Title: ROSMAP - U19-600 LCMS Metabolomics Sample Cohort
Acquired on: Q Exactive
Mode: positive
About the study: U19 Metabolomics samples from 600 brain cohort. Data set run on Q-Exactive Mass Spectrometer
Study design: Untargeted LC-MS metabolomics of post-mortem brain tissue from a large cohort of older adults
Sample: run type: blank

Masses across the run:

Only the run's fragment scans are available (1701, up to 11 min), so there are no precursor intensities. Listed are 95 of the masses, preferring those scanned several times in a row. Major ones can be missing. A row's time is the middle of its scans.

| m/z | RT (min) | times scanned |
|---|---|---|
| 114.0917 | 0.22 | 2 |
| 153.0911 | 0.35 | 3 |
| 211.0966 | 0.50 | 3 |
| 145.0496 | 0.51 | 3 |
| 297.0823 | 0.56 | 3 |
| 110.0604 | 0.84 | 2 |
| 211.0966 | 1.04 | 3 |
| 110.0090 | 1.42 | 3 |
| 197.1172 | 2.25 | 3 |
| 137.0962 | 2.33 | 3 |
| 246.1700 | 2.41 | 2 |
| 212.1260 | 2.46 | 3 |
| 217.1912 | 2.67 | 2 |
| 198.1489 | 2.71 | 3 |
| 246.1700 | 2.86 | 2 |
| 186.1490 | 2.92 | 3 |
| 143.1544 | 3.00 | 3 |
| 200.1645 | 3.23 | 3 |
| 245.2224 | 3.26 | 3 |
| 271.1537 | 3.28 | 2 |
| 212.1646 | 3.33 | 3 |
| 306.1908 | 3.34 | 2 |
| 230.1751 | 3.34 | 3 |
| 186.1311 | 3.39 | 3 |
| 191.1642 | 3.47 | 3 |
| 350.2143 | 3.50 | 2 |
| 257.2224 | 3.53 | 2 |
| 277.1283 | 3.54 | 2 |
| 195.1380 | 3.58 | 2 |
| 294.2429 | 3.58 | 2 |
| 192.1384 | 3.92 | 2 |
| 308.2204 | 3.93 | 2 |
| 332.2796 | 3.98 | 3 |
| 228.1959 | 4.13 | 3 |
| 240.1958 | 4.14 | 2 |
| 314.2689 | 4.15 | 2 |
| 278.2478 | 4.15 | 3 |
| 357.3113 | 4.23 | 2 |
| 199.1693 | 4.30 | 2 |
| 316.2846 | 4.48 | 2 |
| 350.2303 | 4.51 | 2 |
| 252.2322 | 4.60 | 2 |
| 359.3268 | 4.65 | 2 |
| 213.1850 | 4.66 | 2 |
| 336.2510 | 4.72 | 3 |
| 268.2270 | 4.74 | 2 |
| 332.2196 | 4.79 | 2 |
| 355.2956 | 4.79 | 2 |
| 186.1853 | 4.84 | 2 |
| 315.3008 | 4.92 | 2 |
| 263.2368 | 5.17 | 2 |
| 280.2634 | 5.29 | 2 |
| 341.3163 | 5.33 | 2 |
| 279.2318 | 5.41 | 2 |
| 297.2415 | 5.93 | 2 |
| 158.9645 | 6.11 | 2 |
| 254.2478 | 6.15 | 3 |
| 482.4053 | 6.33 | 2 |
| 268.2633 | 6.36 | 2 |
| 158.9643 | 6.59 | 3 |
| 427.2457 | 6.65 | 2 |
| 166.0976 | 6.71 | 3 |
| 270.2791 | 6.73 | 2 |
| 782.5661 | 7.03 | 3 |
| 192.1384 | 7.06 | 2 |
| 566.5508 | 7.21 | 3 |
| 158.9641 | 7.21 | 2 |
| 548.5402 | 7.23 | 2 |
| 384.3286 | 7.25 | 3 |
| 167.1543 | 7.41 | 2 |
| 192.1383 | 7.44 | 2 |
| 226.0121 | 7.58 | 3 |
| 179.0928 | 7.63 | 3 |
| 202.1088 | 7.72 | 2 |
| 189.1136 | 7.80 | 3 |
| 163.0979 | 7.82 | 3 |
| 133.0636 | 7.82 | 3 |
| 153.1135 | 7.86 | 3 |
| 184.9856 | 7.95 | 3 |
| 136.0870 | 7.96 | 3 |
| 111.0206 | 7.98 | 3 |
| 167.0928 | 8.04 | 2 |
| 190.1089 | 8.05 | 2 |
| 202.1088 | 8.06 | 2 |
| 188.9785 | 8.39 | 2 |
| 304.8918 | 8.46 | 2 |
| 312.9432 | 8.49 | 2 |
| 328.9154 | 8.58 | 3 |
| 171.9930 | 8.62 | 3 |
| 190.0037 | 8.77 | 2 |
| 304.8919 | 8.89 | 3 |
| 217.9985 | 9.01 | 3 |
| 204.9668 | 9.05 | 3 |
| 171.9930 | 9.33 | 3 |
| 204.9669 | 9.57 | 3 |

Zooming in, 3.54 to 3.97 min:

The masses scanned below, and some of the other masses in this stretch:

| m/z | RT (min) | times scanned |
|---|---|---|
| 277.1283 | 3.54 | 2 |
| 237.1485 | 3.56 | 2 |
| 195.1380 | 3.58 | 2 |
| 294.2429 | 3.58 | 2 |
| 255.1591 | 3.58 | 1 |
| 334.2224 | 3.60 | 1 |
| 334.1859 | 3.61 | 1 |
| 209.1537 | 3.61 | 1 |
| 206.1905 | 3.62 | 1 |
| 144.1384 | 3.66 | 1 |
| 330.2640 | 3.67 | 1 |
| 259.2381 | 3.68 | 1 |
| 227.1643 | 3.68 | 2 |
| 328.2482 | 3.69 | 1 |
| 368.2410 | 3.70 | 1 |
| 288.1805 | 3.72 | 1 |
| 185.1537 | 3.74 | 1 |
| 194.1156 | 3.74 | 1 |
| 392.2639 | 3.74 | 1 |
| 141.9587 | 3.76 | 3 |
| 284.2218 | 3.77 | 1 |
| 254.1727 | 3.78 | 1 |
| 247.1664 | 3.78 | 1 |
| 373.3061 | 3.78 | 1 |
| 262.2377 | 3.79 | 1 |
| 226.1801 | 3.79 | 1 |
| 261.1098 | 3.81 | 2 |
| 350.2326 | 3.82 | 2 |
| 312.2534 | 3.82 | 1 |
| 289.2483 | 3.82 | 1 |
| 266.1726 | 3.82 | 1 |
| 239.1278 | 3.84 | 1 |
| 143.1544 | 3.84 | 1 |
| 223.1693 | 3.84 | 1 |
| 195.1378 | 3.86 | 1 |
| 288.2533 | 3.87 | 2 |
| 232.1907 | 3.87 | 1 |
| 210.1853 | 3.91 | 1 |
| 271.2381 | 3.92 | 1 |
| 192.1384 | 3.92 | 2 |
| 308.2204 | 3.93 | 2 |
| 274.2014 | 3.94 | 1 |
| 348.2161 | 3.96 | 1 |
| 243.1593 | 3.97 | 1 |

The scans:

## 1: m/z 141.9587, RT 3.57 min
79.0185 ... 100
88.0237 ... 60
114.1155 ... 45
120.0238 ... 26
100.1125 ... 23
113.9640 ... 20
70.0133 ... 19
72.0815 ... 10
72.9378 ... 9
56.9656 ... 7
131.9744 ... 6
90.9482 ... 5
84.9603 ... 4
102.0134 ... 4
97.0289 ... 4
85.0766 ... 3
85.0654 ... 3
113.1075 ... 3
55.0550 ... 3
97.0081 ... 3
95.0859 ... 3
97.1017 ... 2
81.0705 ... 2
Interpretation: Likely iron adduct ion: FeC3H4NO2+. This scan alone may not settle the call. Estimated probability 0.95.

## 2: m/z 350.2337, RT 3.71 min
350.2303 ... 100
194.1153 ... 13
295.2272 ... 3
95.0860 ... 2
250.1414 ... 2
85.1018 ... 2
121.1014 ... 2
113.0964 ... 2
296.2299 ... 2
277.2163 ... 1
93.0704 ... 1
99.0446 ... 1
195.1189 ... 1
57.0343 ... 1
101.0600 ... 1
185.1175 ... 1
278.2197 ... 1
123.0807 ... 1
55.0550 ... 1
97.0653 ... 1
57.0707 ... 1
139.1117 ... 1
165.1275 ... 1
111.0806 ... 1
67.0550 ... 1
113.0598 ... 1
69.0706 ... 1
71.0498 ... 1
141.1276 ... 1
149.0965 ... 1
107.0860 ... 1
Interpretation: Fragments with one fitting formula: 165.1275 C11H17O+, 123.0807 C8H11O+, 121.1014 C9H13+, 113.0964 C7H13O+, 111.0806 C7H11O+, 101.0600 C5H9O2+, 99.0446 C5H7O2+, 97.0653 C6H9O+, 95.0860 C7H11+, 93.0704 C7H9+, 85.1018 C6H13+.

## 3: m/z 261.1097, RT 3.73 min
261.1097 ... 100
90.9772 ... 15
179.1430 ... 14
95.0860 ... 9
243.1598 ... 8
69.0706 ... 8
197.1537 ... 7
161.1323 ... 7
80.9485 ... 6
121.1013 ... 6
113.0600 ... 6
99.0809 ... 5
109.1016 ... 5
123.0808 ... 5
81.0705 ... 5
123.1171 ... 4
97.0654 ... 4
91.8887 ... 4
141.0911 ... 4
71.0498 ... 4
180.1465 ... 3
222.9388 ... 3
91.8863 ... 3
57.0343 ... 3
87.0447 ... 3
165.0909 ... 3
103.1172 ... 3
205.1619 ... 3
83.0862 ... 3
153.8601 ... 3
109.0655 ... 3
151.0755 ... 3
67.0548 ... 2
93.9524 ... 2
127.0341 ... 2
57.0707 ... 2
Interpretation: Ion C13H18NaO4+, likely [M+Na]+ of C13H18O4; structure open. Another ion of the same compound would help confirm this. Estimated probability 0.78.
Peaks:
  m/z 261.1097 C13H18NaO4+ precursor
  m/z 165.0909 C10H13O2+ (loss of C3H5NaO2)
  m/z 151.0755 C9H11O2+ (loss of C4H7NaO2)
  m/z 141.0911 C8H13O2+ (loss of C5H5NaO2)
  m/z 123.1171 C9H15+ (loss of C4H3NaO4)
  m/z 123.0808 C8H11O+ (loss of C5H7NaO3)
  m/z 121.1013 C9H13+ (loss of C4H5NaO4)
  m/z 113.0600 C6H9O2+ (loss of C7H9NaO2)
  m/z 109.1016 C8H13+ (loss of C5H5NaO4)
  m/z 109.0655 C7H9O+ (loss of C6H9NaO3)
  m/z 99.0809 C6H11O+ (loss of C7H7NaO3)
  m/z 97.0654 C6H9O+ (loss of C7H9NaO3)
  m/z 95.0860 C7H11+ (loss of C6H7NaO4)
  m/z 87.0447 C4H7O2+ (loss of C9H11NaO2)
  m/z 83.0862 C6H11+ (loss of C7H7NaO4)
  m/z 81.0705 C6H9+ (loss of C7H9NaO4)
  m/z 71.0498 C4H7O+ (loss of C9H11NaO3)
  m/z 69.0706 C5H9+ (loss of C8H9NaO4)
  m/z 67.0548 C5H7+ (loss of C8H11NaO4)
  m/z 57.0707 C4H9+
  m/z 57.0343 C3H5O+

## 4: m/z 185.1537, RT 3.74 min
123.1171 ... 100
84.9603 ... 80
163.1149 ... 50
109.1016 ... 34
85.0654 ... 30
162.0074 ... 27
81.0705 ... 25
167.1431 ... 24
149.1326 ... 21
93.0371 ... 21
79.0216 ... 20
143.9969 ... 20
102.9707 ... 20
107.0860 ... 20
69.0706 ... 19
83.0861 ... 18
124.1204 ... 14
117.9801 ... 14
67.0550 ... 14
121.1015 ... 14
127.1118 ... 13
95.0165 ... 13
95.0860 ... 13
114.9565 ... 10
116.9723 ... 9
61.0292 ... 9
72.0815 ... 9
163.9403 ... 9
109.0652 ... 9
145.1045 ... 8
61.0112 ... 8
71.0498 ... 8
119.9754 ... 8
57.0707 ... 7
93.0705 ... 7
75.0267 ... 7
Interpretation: Ion C11H21O2+, likely [M+H]+ of C11H20O2; structure open. Estimated probability 0.82.
Peaks:
  m/z 167.1431 C11H19O+ (loss of H2O)
  m/z 149.1326 C11H17+ (loss of 2 H2O)
  m/z 127.1118 C8H15O+ (loss of C3H6O)
  m/z 123.1171 C9H15+ (loss of C2H6O2)
  m/z 121.1015 C9H13+
  m/z 109.1016 C8H13+ (loss of C3H8O2)
  m/z 107.0860 C8H11+
  m/z 95.0860 C7H11+ (loss of C4H10O2)
  m/z 93.0705 C7H9+
  m/z 85.0654 C5H9O+ (loss of C6H12O)
  m/z 83.0861 C6H11+ (loss of C5H10O2)
  m/z 81.0705 C6H9+ (loss of C5H12O2)
  m/z 71.0498 C4H7O+ (loss of C7H14O)
  m/z 69.0706 C5H9+ (loss of C6H12O2)
  m/z 67.0550 C5H7+ (loss of C6H14O2)
  m/z 61.0292 C2H5O2+ (loss of C9H16)
  m/z 57.0707 C4H9+ (loss of C7H12O2)

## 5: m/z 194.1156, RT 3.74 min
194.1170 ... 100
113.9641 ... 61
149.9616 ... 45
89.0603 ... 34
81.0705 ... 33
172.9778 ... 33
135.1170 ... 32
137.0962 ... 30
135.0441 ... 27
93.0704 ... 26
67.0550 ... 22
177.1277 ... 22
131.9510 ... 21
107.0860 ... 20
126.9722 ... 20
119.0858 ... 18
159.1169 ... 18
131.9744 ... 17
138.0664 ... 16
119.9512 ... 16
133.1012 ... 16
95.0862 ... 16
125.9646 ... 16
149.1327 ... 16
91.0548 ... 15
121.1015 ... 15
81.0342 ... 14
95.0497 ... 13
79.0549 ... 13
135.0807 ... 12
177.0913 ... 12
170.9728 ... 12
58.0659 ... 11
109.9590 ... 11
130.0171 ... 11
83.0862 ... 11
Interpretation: Fragments with one fitting formula: 138.0664 C6H8N3O+, 95.0862 C7H11+, 89.0603 C4H9O2+, 83.0862 C6H11+, 81.0705 C6H9+. Possible markers: 89.0603 (polyethylene glycol unit).

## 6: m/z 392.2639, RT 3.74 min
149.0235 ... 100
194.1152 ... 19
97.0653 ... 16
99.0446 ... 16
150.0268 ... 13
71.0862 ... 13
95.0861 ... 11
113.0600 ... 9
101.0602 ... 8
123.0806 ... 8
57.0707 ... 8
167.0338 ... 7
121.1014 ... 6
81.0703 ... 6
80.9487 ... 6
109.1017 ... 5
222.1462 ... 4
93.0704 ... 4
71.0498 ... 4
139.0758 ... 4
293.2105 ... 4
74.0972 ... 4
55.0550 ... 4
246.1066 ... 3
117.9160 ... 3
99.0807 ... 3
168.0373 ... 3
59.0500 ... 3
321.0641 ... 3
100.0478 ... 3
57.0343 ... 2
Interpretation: Ion C19H38NO7+, likely [M+NH4]+ of C19H34O7; structure open. This scan alone may not settle the call. Estimated probability 0.83.
Peaks:
  m/z 167.0338 C8H7O4+
  m/z 149.0235 C8H5O3+
  m/z 123.0806 C8H11O+
  m/z 121.1014 C9H13+
  m/z 113.0600 C6H9O2+
  m/z 109.1017 C8H13+
  m/z 101.0602 C5H9O2+
  m/z 99.0446 C5H7O2+
  m/z 97.0653 C6H9O+
  m/z 95.0861 C7H11+
  m/z 93.0704 C7H9+
  m/z 81.0703 C6H9+
  m/z 71.0862 C5H11+
  m/z 71.0498 C4H7O+
  m/z 57.0707 C4H9+

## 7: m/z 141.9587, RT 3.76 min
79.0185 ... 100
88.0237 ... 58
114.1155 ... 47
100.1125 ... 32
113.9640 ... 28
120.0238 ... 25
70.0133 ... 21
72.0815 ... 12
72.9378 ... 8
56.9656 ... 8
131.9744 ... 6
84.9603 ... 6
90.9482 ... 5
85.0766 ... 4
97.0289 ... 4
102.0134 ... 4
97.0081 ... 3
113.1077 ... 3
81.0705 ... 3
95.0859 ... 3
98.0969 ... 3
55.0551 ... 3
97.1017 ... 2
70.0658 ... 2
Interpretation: Likely iron adduct ion: FeC3H4NO2+. This scan alone may not settle the call. Estimated probability 0.95.

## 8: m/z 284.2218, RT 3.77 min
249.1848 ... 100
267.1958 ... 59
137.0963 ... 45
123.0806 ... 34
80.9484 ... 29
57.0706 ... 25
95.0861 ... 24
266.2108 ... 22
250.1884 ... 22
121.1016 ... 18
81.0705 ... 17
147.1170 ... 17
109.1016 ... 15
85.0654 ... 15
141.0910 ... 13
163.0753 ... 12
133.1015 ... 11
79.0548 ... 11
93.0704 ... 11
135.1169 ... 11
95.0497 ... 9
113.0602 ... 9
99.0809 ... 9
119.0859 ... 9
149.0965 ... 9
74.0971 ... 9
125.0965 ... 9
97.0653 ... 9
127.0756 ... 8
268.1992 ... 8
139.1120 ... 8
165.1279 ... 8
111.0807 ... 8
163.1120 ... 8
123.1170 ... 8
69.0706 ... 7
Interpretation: Tentatively 5-Butyl-2-furanoctanoic acid, CCCCc1ccc(CCCCCCCC(=O)O)o1 or a related isomer (C16H26O3, [M+NH4]+). Estimated probability 0.51.
Peaks:
  m/z 267.1958 C16H27O3+ (loss of NH3)
  m/z 249.1848 C16H25O2+ (loss of H2O + NH3)
  m/z 165.1279 C11H17O+ (loss of C5H13NO2)
  m/z 149.0965 C10H13O+
  m/z 147.1170 C11H15+
  m/z 141.0910 C8H13O2+ (loss of C8H17NO)
  m/z 139.1120 C9H15O+ (loss of C7H15NO2)
  m/z 137.0963 C9H13O+ (loss of C7H17NO2)
  m/z 135.1169 C10H15+ (loss of C6H15NO3)
  m/z 133.1015 C10H13+
  m/z 127.0756 C7H11O2+ (loss of C9H19NO)
  m/z 125.0965 C8H13O+ (loss of C8H17NO2)
  m/z 123.1170 C9H15+ (loss of C7H15NO3)
  m/z 123.0806 C8H11O+ (loss of C8H19NO2)
  m/z 121.1016 C9H13+ (loss of C7H17NO3)
  m/z 119.0859 C9H11+
  m/z 113.0602 C6H9O2+ (loss of C10H21NO)
  m/z 111.0807 C7H11O+ (loss of C9H19NO2)
  m/z 109.1016 C8H13+ (loss of C8H17NO3)
  m/z 99.0809 C6H11O+ (loss of C10H19NO2)
  m/z 97.0653 C6H9O+ (loss of C10H21NO2)
  m/z 95.0861 C7H11+ (loss of C9H19NO3)
  m/z 95.0497 C6H7O+ (loss of C10H23NO2)
  m/z 93.0704 C7H9+ (loss of C9H21NO3)
  m/z 85.0654 C5H9O+ (loss of C11H21NO2)
  m/z 81.0705 C6H9+
  m/z 79.0548 C6H7+
  m/z 69.0706 C5H9+
  m/z 57.0706 C4H9+
Candidates for C16H26O3 [M+NH4]+, with the chance of each:
  25% 5-Butyl-2-furanoctanoic acid, CCCCc1ccc(CCCCCCCC(=O)O)o1
  6% 5-Pentyl-2-furanheptanoic acid, CCCCCc1ccc(CCCCCCC(=O)O)o1
  4% 3,4-Dimethyl-5-propyl-2-furanheptanoic acid, CCCc1oc(CCCCCCC(=O)O)c(C)c1C
  65% not listed

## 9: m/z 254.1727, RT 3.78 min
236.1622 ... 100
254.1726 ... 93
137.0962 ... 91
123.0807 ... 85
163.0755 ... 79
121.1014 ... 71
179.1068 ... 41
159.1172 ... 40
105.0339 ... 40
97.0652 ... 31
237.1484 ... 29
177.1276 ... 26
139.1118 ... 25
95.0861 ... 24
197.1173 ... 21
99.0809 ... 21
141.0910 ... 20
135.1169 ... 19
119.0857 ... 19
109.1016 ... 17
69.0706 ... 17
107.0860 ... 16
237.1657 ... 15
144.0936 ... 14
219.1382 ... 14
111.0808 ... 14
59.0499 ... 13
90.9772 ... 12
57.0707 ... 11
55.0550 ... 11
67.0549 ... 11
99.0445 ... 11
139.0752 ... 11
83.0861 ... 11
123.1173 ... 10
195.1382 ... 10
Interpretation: Ion C12H25NNaO3+, likely [M+Na]+ of C12H25NO3; structure open. Another ion of the same compound would help confirm this. Estimated probability 0.72.
Peaks:
  m/z 254.1726 C12H25NNaO3+ precursor
  m/z 236.1622 C12H23NNaO2+ (loss of H2O)
  m/z 195.1382 C12H19O2+
  m/z 177.1276 C12H17O+
  m/z 159.1172 C12H15+
  m/z 141.0910 C8H13O2+
  m/z 139.1118 C9H15O+
  m/z 139.0752 C8H11O2+
  m/z 137.0962 C9H13O+
  m/z 135.1169 C10H15+
  m/z 123.1173 C9H15+
  m/z 123.0807 C8H11O+
  m/z 121.1014 C9H13+
  m/z 119.0857 C9H11+
  m/z 111.0808 C7H11O+
  m/z 109.1016 C8H13+
  m/z 107.0860 C8H11+
  m/z 99.0809 C6H11O+ (loss of C6H14NNaO2)
  m/z 99.0445 C5H7O2+
  m/z 97.0652 C6H9O+
  m/z 95.0861 C7H11+
  m/z 83.0861 C6H11+ (loss of C6H14NNaO3)
  m/z 69.0706 C5H9+ (loss of C7H16NNaO3)
  m/z 67.0549 C5H7+
  m/z 59.0499 C3H7O+ (loss of C9H18NNaO2)
  m/z 57.0707 C4H9+ (loss of C8H16NNaO3)
  m/z 55.0550 C4H7+ (loss of C8H18NNaO3)

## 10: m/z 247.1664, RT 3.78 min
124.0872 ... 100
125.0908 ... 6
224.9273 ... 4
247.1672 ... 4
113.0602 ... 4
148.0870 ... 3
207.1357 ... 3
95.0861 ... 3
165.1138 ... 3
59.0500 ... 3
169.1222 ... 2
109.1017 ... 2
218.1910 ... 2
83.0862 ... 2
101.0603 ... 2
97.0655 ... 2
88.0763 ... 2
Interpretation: The ion is C12H19N6+. This scan alone may not settle the call. Estimated probability 0.95.
Peaks:
  m/z 247.1672 C12H19N6+ precursor
  m/z 124.0872 C6H10N3+ (loss of C6H9N3)

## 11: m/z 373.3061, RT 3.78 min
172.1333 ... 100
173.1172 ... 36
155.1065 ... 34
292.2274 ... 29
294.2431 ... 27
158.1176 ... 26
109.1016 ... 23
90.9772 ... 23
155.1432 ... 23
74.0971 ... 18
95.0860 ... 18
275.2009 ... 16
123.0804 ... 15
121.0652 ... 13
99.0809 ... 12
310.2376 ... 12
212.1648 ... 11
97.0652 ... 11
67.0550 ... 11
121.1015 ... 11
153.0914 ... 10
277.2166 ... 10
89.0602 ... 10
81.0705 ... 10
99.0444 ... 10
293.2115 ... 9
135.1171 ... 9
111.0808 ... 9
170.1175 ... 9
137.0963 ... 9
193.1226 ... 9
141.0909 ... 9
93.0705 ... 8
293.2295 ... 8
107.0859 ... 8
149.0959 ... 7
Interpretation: The ion is C20H41N2O4+. Another ion of the same compound would help confirm this. Estimated probability 0.96.
Peaks:
  m/z 310.2376 C18H32NO3+
  m/z 294.2431 C18H32NO2+
  m/z 292.2274 C18H30NO2+
  m/z 277.2166 C18H29O2+
  m/z 212.1648 C12H22NO2+ (loss of C8H19NO2)
  m/z 193.1226 C12H17O2+
  m/z 173.1172 C9H17O3+
  m/z 172.1333 C9H18NO2+
  m/z 170.1175 C9H16NO2+
  m/z 158.1176 C8H16NO2+
  m/z 155.1432 C10H19O+
  m/z 155.1065 C9H15O2+
  m/z 153.0914 C9H13O2+
  m/z 149.0959 C10H13O+
  m/z 141.0909 C8H13O2+
  m/z 137.0963 C9H13O+
  m/z 135.1171 C10H15+
  m/z 123.0804 C8H11O+
  m/z 121.1015 C9H13+
  m/z 121.0652 C8H9O+
  m/z 111.0808 C7H11O+
  m/z 109.1016 C8H13+
  m/z 107.0859 C8H11+
  m/z 99.0809 C6H11O+
  m/z 99.0444 C5H7O2+
  m/z 97.0652 C6H9O+
  m/z 95.0860 C7H11+
  m/z 93.0705 C7H9+
  m/z 81.0705 C6H9+
  m/z 74.0971 C4H12N+
  m/z 67.0550 C5H7+

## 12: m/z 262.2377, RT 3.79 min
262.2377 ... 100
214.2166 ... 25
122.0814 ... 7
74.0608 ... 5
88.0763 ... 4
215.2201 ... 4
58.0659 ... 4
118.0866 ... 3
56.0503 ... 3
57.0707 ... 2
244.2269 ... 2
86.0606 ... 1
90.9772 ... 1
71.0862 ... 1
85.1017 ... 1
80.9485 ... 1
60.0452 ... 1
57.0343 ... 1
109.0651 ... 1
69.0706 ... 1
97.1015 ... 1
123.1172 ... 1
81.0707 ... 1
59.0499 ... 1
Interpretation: Tentatively N,N-bis(2-hydroxyethyl)decan-1-amine oxide, CCCCCCCCCC[N+]([O-])(CCO)CCO or a related isomer (C14H31NO3, [M+H]+). Estimated probability 0.63.
Peaks:
  m/z 262.2377 C14H32NO3+ precursor
  m/z 244.2269 C14H30NO2+ (loss of H2O)
  m/z 214.2166 C13H28NO+ (loss of CH4O2)
  m/z 122.0814 C4H12NO3+ (loss of C10H20)
  m/z 118.0866 C5H12NO2+ (loss of C9H20O)
  m/z 88.0763 C4H10NO+ (loss of C10H22O2)
  m/z 86.0606 C4H8NO+
  m/z 85.1017 C6H13+ (loss of C8H19NO3)
  m/z 74.0608 C3H8NO+ (loss of C11H24O2)
  m/z 71.0862 C5H11+ (loss of C9H21NO3)
  m/z 58.0659 C3H8N+
  m/z 57.0707 C4H9+
  m/z 56.0503 C3H6N+

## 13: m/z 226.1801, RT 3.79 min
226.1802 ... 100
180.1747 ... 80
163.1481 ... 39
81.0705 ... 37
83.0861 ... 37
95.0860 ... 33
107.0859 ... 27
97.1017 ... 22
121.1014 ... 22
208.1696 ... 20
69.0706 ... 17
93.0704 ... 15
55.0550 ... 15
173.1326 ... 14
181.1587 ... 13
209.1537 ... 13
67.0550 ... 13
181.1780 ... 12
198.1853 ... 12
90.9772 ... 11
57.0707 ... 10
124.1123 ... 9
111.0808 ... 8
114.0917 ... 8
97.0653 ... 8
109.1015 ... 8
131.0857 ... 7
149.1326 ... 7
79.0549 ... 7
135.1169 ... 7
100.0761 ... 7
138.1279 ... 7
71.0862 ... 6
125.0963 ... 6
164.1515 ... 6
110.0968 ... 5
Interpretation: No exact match. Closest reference: FA 13:1;O2 ([M+H-H2O]+ 227.1642), shifted by -0.9840 (+HN -O). That gives C13H24NO2+. Likely change: O replaced by NH (such as acid to amide). The link is tentative.
Peaks:
  m/z 226.1802 C13H24NO2+ precursor
  m/z 181.1587 C12H21O+ (loss of CH3NO)
  m/z 180.1747 C12H22N+ (loss of CH2O2)
  m/z 163.1481 C12H19+ (loss of CH5NO2)
  m/z 138.1279 C9H16N+ (loss of C4H8O2)
  m/z 135.1169 C10H15+ (loss of C3H9NO2)
  m/z 125.0963 C8H13O+ (loss of C5H11NO)
  m/z 124.1123 C8H14N+ (loss of C5H10O2)
  m/z 121.1014 C9H13+ (loss of C4H11NO2)
  m/z 114.0917 C6H12NO+ (loss of C7H12O)
  m/z 111.0808 C7H11O+ (loss of C6H13NO)
  m/z 110.0968 C7H12N+ (loss of C6H12O2)
  m/z 109.1015 C8H13+ (loss of C5H11NO2)
  m/z 107.0859 C8H11+ (loss of C5H13NO2)
  m/z 100.0761 C5H10NO+ (loss of C8H14O)
  m/z 97.1017 C7H13+ (loss of C6H11NO2)
  m/z 97.0653 C6H9O+ (loss of C7H15NO)
  m/z 95.0860 C7H11+ (loss of C6H13NO2)
  m/z 93.0704 C7H9+ (loss of C6H15NO2)
  m/z 83.0861 C6H11+ (loss of C7H13NO2)
  m/z 81.0705 C6H9+ (loss of C7H15NO2)
  m/z 79.0549 C6H7+ (loss of C7H17NO2)
  m/z 71.0862 C5H11+ (loss of C8H13NO2)
  m/z 69.0706 C5H9+ (loss of C8H15NO2)
  m/z 67.0550 C5H7+ (loss of C8H17NO2)
  m/z 57.0707 C4H9+ (loss of C9H15NO2)
  m/z 55.0550 C4H7+ (loss of C9H17NO2)

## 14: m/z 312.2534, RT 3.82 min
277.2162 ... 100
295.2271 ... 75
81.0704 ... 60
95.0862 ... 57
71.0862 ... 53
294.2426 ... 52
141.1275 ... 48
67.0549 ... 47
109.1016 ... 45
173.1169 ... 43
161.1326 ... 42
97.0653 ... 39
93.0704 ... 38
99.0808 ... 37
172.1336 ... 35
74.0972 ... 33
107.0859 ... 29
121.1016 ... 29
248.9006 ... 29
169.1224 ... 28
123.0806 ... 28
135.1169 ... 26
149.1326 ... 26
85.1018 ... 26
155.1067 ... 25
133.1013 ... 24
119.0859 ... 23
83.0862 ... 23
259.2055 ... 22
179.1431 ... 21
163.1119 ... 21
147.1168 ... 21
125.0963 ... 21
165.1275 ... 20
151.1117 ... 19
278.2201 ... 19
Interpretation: The ion is C18H34NO3+. Estimated probability 1.00.
Peaks:
  m/z 295.2271 C18H31O3+ (loss of NH3)
  m/z 277.2162 C18H29O2+ (loss of H2O + NH3)
  m/z 259.2055 C18H27O+ (loss of 2 H2O + NH3)
  m/z 179.1431 C12H19O+ (loss of C6H15NO2)
  m/z 173.1169 C9H17O3+ (loss of C9H17N)
  m/z 172.1336 C9H18NO2+ (loss of C9H16O)
  m/z 169.1224 C10H17O2+ (loss of C8H17NO)
  m/z 165.1275 C11H17O+ (loss of C7H17NO2)
  m/z 163.1119 C11H15O+
  m/z 161.1326 C12H17+
  m/z 155.1067 C9H15O2+ (loss of C9H19NO)
  m/z 151.1117 C10H15O+ (loss of C8H19NO2)
  m/z 149.1326 C11H17+ (loss of C7H17NO3)
  m/z 147.1168 C11H15+
  m/z 141.1275 C9H17O+ (loss of C9H17NO2)
  m/z 135.1169 C10H15+ (loss of C8H19NO3)
  m/z 133.1013 C10H13+
  m/z 125.0963 C8H13O+ (loss of C10H21NO2)
  m/z 123.0806 C8H11O+ (loss of C10H23NO2)
  m/z 121.1016 C9H13+ (loss of C9H21NO3)
  m/z 119.0859 C9H11+
  m/z 109.1016 C8H13+
  m/z 107.0859 C8H11+
  m/z 99.0808 C6H11O+
  m/z 97.0653 C6H9O+
  m/z 95.0862 C7H11+
  m/z 93.0704 C7H9+
  m/z 85.1018 C6H13+
  m/z 83.0862 C6H11+
  m/z 81.0704 C6H9+
  m/z 71.0862 C5H11+
  m/z 67.0549 C5H7+

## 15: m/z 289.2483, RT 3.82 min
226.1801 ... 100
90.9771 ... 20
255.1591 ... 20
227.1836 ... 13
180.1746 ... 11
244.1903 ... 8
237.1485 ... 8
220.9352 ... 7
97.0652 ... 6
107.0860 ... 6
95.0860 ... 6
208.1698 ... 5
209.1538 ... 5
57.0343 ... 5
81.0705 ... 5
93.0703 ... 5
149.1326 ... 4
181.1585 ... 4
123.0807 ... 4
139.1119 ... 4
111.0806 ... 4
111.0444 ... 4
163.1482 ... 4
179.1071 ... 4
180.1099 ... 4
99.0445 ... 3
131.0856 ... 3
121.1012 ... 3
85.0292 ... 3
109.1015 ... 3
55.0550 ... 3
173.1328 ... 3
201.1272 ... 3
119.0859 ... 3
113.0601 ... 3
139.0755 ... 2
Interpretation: Ion formula probably C15H33N2O3+. Estimated probability 0.51.
Peaks:
  m/z 226.1801 C13H24NO2+
  m/z 208.1698 C13H22NO+
  m/z 181.1585 C12H21O+
  m/z 180.1746 C12H22N+
  m/z 149.1326 C11H17+
  m/z 139.1119 C9H15O+
  m/z 123.0807 C8H11O+
  m/z 107.0860 C8H11+
  m/z 97.0652 C6H9O+
  m/z 95.0860 C7H11+
  m/z 93.0703 C7H9+
  m/z 81.0705 C6H9+
  m/z 57.0343 C3H5O+
Candidates for C15H29NO3 [M+NH4]+, with the chance of each:
  4% CCNC(=O)CCCCCCCCCCCC(=O)O (in silico)
  4% Gly-C13:0, CCCCCCCCCCCCC(=O)NCC(=O)O
  3% CN(C)C(=O)CCCCCCCCCCCC(=O)O (in silico)
  89% not listed

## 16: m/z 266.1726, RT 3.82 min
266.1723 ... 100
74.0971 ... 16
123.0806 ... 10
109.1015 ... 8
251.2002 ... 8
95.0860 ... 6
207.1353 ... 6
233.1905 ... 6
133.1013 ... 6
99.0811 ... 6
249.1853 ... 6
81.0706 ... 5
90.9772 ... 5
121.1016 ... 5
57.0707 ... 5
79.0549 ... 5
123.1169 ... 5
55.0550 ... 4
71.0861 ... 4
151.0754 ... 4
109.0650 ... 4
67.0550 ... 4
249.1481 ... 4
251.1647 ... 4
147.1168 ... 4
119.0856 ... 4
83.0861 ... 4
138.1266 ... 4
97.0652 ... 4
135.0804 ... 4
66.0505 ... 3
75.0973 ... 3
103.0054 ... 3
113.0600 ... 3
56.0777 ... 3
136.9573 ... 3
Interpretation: Ion C13H25NNaO3+, likely [M+Na]+ of C13H25NO3; structure open. Another ion of the same compound would help confirm this. Estimated probability 0.81.
Peaks:
  m/z 266.1723 C13H25NNaO3+ precursor
  m/z 207.1353 C11H20NaO2+ (loss of C2H5NO)
  m/z 147.1168 C11H15+
  m/z 138.1266 C7H17NNa+ (loss of C6H8O3)
  m/z 135.0804 C9H11O+
  m/z 133.1013 C10H13+
  m/z 123.1169 C9H15+ (loss of C4H10NNaO3)
  m/z 123.0806 C8H11O+
  m/z 121.1016 C9H13+
  m/z 119.0856 C9H11+
  m/z 113.0600 C6H9O2+ (loss of C7H16NNaO)
  m/z 109.1015 C8H13+ (loss of C5H12NNaO3)
  m/z 109.0650 C7H9O+
  m/z 99.0811 C6H11O+ (loss of C7H14NNaO2)
  m/z 97.0652 C6H9O+ (loss of C7H16NNaO2)
  m/z 95.0860 C7H11+ (loss of C6H14NNaO3)
  m/z 83.0861 C6H11+ (loss of C7H14NNaO3)
  m/z 81.0706 C6H9+ (loss of C7H16NNaO3)
  m/z 79.0549 C6H7+
  m/z 74.0971 C4H12N+ (loss of C9H13NaO3)
  m/z 71.0861 C5H11+ (loss of C8H14NNaO3)
  m/z 67.0550 C5H7+ (loss of C8H18NNaO3)
  m/z 57.0707 C4H9+
  m/z 55.0550 C4H7+

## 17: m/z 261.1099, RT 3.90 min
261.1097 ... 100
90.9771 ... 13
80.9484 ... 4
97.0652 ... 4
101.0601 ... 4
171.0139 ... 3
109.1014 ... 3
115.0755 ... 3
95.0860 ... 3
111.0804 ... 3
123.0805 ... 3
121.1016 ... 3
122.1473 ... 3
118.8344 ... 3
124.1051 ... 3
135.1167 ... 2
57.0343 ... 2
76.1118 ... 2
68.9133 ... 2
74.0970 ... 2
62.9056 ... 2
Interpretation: The ion is C13H18NaO4+. Another ion of the same compound would help confirm this.

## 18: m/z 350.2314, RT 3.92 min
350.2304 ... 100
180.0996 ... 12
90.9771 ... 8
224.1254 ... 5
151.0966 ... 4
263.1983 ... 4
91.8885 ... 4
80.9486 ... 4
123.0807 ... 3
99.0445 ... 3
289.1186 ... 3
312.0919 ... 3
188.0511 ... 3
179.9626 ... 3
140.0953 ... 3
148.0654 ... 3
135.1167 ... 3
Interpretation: Fragments with one fitting formula: 123.0807 C8H11O+, 99.0445 C5H7O2+.

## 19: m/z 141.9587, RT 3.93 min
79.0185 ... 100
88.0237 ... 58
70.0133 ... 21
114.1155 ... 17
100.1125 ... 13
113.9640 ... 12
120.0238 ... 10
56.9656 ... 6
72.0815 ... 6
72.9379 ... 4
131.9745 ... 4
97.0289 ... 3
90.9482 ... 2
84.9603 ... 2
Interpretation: Likely iron adduct ion: FeC3H4NO2+. This scan alone may not settle the call. Estimated probability 0.95.

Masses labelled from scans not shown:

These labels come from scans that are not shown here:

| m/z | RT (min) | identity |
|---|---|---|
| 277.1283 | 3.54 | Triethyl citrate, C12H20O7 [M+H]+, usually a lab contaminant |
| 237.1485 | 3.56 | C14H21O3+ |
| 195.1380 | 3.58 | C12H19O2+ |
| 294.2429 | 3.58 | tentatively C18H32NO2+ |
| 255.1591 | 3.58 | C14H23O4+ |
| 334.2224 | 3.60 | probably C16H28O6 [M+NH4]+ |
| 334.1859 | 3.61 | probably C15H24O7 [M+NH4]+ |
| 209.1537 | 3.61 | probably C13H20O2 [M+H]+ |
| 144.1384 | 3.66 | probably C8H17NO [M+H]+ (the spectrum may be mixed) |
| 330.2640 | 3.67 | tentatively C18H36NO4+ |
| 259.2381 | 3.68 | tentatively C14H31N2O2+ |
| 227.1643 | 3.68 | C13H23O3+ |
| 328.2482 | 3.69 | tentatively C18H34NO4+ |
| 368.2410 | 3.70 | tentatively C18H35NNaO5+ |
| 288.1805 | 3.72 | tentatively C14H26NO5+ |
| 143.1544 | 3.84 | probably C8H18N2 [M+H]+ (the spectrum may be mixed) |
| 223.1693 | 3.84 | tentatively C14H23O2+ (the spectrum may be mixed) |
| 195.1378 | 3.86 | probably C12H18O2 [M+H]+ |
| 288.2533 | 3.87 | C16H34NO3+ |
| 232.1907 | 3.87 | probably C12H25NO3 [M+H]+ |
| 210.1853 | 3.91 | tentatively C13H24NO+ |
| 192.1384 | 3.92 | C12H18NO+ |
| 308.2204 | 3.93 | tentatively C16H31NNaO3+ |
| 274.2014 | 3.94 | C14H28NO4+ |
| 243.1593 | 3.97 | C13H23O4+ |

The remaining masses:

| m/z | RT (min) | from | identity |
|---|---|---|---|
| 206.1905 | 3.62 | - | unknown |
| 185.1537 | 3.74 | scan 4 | probably C11H20O2 [M+H]+ |
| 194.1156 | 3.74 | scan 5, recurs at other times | unknown (perhaps background, or a peak's tail) |
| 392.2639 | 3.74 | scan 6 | probably C19H34O7 [M+NH4]+ |
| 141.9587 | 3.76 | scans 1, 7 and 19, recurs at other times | probably an iron adduct ion (perhaps background, or a peak's tail) |
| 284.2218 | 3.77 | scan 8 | tentatively 5-Butyl-2-furanoctanoic acid or an isomer, C16H26O3 [M+NH4]+ |
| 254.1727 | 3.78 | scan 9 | probably C12H25NO3 [M+Na]+ |
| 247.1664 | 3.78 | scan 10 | probably C12H19N6+ |
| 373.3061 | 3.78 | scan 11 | probably C20H41N2O4+ |
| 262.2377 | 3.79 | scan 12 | tentatively N,N-bis(2-hydroxyethyl)decan-1-amine oxide or an isomer, C14H31NO3 [M+H]+, usually a lab contaminant |
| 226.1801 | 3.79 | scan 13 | C13H24NO2+ |
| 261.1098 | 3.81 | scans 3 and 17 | probably C13H18O4 [M+Na]+ |
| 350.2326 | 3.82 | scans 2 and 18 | unknown |
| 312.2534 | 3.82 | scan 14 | C18H34NO3+ |
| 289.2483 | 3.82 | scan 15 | tentatively C15H33N2O3+ |
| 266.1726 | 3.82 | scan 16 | probably C13H25NO3 [M+Na]+ |
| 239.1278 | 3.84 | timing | probably [M+H]+ of the molecule that gives 261.1098 (C13H18O4) |
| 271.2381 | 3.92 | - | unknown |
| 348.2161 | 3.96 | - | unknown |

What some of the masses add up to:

- At 3.81 min, 2 masses probably come from one molecule, C13H18O4: 261.1098 [M+Na]+ and 239.1278 [M+H]+.